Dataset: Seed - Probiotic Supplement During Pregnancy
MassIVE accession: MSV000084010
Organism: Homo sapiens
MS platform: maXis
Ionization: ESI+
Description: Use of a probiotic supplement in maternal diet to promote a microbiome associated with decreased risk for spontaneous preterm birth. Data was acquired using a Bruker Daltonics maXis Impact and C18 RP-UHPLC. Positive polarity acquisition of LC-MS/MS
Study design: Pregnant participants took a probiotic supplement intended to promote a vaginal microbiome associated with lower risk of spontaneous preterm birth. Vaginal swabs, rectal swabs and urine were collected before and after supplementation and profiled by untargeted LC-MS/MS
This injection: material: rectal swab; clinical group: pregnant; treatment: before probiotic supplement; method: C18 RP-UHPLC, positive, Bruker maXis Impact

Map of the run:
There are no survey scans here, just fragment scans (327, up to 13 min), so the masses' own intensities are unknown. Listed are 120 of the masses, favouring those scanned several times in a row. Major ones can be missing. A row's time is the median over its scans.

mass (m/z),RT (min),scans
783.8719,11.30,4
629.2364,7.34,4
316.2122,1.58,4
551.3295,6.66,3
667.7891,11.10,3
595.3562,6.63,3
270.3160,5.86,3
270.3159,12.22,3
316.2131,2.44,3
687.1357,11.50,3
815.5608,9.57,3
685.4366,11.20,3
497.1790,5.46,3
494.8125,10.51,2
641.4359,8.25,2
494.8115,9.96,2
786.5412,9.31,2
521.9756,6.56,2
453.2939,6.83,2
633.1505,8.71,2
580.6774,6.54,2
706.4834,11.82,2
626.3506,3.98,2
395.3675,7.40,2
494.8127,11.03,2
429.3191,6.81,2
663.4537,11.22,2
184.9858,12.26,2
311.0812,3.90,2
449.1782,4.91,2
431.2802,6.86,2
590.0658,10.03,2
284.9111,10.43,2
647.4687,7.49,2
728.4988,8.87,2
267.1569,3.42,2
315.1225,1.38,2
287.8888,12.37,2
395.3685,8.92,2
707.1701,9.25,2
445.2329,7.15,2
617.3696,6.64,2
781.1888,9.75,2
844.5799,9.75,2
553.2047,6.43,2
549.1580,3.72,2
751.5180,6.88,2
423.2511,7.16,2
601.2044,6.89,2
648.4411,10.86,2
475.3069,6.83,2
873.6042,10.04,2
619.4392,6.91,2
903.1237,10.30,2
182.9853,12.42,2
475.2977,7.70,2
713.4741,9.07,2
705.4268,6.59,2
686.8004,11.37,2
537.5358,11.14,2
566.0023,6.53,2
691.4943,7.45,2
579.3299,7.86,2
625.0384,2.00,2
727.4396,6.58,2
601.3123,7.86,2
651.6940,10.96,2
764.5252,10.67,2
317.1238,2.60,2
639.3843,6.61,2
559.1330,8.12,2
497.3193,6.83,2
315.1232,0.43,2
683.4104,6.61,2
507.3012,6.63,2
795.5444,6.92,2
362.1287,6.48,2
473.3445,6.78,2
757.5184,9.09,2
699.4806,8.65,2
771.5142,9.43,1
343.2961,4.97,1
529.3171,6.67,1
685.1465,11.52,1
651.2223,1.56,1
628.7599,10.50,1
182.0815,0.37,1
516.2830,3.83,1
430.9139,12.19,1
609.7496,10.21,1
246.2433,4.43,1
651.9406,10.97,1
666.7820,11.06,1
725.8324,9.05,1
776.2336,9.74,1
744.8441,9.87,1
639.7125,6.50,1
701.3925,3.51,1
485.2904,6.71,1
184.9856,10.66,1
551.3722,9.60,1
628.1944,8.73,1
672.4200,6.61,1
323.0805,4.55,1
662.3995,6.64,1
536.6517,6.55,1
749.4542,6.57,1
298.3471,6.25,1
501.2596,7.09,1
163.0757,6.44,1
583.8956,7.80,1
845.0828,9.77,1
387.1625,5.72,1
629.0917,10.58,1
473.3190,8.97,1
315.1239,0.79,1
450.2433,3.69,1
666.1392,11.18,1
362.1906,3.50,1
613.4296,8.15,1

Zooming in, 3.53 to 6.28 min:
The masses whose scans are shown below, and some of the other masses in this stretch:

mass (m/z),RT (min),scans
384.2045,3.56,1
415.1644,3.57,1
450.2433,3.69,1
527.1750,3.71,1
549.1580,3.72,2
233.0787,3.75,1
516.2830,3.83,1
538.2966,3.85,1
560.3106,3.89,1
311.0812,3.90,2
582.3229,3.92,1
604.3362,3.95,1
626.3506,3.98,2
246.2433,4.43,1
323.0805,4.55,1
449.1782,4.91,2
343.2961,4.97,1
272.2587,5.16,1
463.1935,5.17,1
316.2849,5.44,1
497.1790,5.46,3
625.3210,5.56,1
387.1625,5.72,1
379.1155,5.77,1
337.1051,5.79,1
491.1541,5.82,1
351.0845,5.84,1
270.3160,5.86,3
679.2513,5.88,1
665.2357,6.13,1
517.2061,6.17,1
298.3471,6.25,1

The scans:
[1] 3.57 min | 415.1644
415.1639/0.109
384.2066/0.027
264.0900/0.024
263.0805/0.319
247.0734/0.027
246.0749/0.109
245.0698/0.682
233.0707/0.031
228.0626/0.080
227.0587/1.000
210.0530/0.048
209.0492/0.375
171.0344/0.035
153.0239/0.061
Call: Reads as calcium adduct ion (CaC18H31O8+). A better scan would help confirm this.

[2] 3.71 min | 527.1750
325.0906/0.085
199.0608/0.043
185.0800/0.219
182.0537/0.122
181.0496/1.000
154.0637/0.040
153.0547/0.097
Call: [M+H]+ of C24H30O13; a weak lead is COc1cc(C(=O)OCC2OC(Oc3cc(OC)c(OC)c(OC)c3)C(O)C(O)C2O)cc(OC)c1O or something close to it.
Chance of each structure for C24H30O13 [M+H]+:
  0.12 COc1cc(C(=O)OCC2OC(Oc3cc(OC)c(OC)c(OC)c3)C(O)C(O)C2O)cc(OC)c1O
  0.04 COc1cc(OC)c(OC2OC(COC(=O)c3cc(OC)c(O)c(OC)c3)C(O)C(O)C2O)c(OC)c1 (in silico)
  0.84 other
Peaks:
  153.0547: C8H9O3+
  181.0496: C9H9O4+
  185.0800: C9H13O4+
  199.0608: C9H11O5+
  325.0906: C15H17O8+

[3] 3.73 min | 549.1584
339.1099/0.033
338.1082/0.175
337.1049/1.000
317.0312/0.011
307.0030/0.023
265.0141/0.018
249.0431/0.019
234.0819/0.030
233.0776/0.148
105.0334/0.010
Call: Appears at about the same time as scan 2, and the two masses fit one molecule, C24H30O13, as [M+H]+ there and [M+Na]+ here. [M+Na]+ of C24H30O13; a weak lead is COc1cc(C(=O)OCC2OC(Oc3cc(OC)c(OC)c(OC)c3)C(O)C(O)C2O)cc(OC)c1O or something close to it. This ion alone may not settle the call.
Peaks:
  233.0776: C11H14NaO4+
  337.1049: C18H18NaO5+

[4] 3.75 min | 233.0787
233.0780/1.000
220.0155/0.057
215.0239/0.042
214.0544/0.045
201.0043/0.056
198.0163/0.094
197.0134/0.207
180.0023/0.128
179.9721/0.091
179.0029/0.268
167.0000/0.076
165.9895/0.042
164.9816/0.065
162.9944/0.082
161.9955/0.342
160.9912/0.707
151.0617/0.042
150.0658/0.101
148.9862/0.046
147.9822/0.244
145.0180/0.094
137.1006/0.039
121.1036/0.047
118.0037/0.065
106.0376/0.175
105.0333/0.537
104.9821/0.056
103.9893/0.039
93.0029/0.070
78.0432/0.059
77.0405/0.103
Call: Composition C11H14NaO4+; not identified further.

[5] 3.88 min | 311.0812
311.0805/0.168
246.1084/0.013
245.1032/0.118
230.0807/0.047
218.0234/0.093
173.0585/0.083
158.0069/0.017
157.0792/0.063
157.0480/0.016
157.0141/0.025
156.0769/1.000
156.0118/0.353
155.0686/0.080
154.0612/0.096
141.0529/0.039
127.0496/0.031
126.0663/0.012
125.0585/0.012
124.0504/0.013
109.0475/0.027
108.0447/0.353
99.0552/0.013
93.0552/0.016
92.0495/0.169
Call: Likely Sulfadimethoxine, COc1cc(NS(=O)(=O)c2ccc(N)cc2)nc(OC)n1 (C12H14N4O4S, [M+H]+).
Chance of each structure for C12H14N4O4S [M+H]+:
  0.79 Sulfadimethoxine, COc1cc(NS(=O)(=O)c2ccc(N)cc2)nc(OC)n1
  0.09 sulphamoprine, COc1cc(OC)nc(NS(=O)(=O)c2ccc(N)cc2)n1
  0.05 Sulfadoxine, COc1ncnc(NS(=O)(=O)c2ccc(N)cc2)c1OC
  0.07 other
Peaks:
  92.0495: C6H6N+
  108.0447: C6H6NO+
  154.0612: C6H8N3O2+
  156.0118: C6H6NO2S+
  156.0769: C6H10N3O2+
  218.0234: C6H8N3O4S+
  245.1032: C12H13N4O2+
  311.0805: C12H15N4O4S+ (precursor)

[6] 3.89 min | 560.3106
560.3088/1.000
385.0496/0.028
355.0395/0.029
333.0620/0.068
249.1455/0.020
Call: Best ion formula, uncertain: C27H46NO11+. A better scan would help confirm this.

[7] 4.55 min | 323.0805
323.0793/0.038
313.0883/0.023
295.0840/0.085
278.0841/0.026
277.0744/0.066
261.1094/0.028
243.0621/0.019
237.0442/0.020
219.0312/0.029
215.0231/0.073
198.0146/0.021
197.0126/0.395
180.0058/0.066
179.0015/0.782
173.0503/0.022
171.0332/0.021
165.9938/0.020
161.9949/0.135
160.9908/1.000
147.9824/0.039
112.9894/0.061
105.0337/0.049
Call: Likely metal adduct ion.

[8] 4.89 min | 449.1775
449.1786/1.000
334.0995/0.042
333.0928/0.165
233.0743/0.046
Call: Best ion formula, uncertain: C21H30NaO9+. A better scan would help confirm this.
Peaks:
  333.0928: C15H18NaO7+
  449.1786: C21H30NaO9+ (precursor)

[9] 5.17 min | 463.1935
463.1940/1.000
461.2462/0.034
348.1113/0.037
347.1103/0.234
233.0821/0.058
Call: C22H32NaO9+; most likely C22H32O9 as [M+Na]+. No structure assigned.
Peaks:
  233.0821: C13H13O4+
  347.1103: C16H20NaO7+
  463.1940: C22H32NaO9+ (precursor)

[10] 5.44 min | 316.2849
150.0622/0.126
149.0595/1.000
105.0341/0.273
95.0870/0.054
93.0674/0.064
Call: Best ion formula, uncertain: C18H38NO3+.

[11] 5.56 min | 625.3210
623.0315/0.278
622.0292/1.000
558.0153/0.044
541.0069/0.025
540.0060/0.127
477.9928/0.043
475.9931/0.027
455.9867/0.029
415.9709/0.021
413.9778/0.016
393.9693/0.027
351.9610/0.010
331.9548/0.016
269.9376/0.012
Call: Best ion formula, uncertain: C30H50NaO12+. This ion alone may not settle the call. Some main peaks are unassigned, so the spectrum may be mixed.

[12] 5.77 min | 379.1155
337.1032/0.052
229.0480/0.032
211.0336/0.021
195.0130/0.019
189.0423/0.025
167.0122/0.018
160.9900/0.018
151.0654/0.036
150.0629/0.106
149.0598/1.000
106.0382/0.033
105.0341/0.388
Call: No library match. Tentative formulas, best first: C14H23N2O8S+, score 0.11.

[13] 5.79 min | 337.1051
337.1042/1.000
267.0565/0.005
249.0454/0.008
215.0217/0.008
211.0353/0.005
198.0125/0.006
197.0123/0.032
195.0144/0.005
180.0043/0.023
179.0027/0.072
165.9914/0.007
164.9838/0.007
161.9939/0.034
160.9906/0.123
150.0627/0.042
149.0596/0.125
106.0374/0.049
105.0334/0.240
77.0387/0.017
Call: Likely Diethylene glycol dibenzoate, O=C(OCCOCCOC(=O)c1ccccc1)c1ccccc1 (C18H18O5, [M+Na]+).
Chance of each structure for C18H18O5 [M+Na]+:
  0.86 Diethylene glycol dibenzoate, O=C(OCCOCCOC(=O)c1ccccc1)c1ccccc1
  0.14 other
Peaks:
  77.0387: C6H5+ phenyl
  105.0334: C7H5O+ benzoyl
  149.0596: C9H9O2+
  337.1042: C18H18NaO5+ (precursor)

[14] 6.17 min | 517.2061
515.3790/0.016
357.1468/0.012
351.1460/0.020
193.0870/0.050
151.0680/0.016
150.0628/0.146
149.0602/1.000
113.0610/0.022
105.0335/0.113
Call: Best ion formula, uncertain: C27H33O10+. A better scan would help confirm this.
Chance of each structure for C27H32O10 [M+H]+:
  0.12 O=C(CCCC(=O)OCCOCCOC(=O)c1ccccc1)OCCOCCOC(=O)c1ccccc1 (in silico)
  0.03 CC(C)(C(=O)OCCOCCOC(=O)c1ccccc1)C(=O)OCCOCCOC(=O)c1ccccc1 (in silico)
  0.85 other
Peaks:
  105.0335: C7H5O+
  149.0602: C9H9O2+
  193.0870: C11H13O3+

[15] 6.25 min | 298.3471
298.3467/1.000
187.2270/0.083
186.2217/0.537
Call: Composition C20H44N+; not identified further. A better scan would help confirm this.
Peaks:
  186.2217: C12H28N+
  298.3467: C20H44N+ (precursor)

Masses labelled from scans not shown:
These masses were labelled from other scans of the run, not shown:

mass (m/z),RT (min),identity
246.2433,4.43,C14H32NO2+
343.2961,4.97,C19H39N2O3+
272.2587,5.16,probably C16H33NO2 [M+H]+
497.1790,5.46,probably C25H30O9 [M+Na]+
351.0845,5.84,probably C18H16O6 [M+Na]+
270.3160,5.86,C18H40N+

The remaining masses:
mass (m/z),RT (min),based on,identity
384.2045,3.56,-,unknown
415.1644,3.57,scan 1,probably a calcium adduct ion
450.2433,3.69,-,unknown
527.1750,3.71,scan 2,"tentatively COc1cc(C(=O)OCC2OC(Oc3cc(OC)c(OC)c(OC)c3)C(O)C(O)C2O)cc(OC)c1O or an isomer, C24H30O13 [M+H]+"
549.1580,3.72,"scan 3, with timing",probably [M+Na]+ of the molecule that gives 527.1750 (C24H30O13)
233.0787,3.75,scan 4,probably C11H14NaO4+
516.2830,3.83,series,"likely a PEG-type polymer or detergent, in a series 44.026 Da apart in neutral mass"
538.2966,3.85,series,"likely a PEG-type polymer or detergent, in a series 44.026 Da apart in neutral mass"
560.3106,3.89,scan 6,"tentatively C27H46NO11+, in a PEG-type series, so probably a contaminant"
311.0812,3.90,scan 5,"likely Sulfadimethoxine, C12H14N4O4S [M+H]+, often an added standard"
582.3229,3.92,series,"likely a PEG-type polymer or detergent, in a series 44.026 Da apart in neutral mass"
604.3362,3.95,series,"likely a PEG-type polymer or detergent, in a series 44.026 Da apart in neutral mass"
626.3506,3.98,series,"likely a PEG-type polymer or detergent, in a series 44.026 Da apart in neutral mass"
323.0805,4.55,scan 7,probably a metal adduct ion
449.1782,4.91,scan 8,tentatively C21H30NaO9+
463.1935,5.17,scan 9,probably C22H32O9 [M+Na]+
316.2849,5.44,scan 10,tentatively C18H38NO3+
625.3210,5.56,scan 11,tentatively C30H50NaO12+ (the spectrum may be mixed)
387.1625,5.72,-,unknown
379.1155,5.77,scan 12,unknown
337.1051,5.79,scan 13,"likely Diethylene glycol dibenzoate, C18H18O5 [M+Na]+, usually a lab contaminant"
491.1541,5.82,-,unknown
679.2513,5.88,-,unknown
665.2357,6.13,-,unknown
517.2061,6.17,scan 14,tentatively C27H33O10+
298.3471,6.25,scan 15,probably C20H44N+

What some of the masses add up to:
- At 3.71 min, 2 masses probably come from one molecule, tentatively COc1cc(C(=O)OCC2OC(Oc3cc(OC)c(OC)c(OC)c3)C(O)C(O)C2O)cc(OC)c1O or an isomer (C24H30O13): 527.1750 [M+H]+ and 549.1580 [M+Na]+.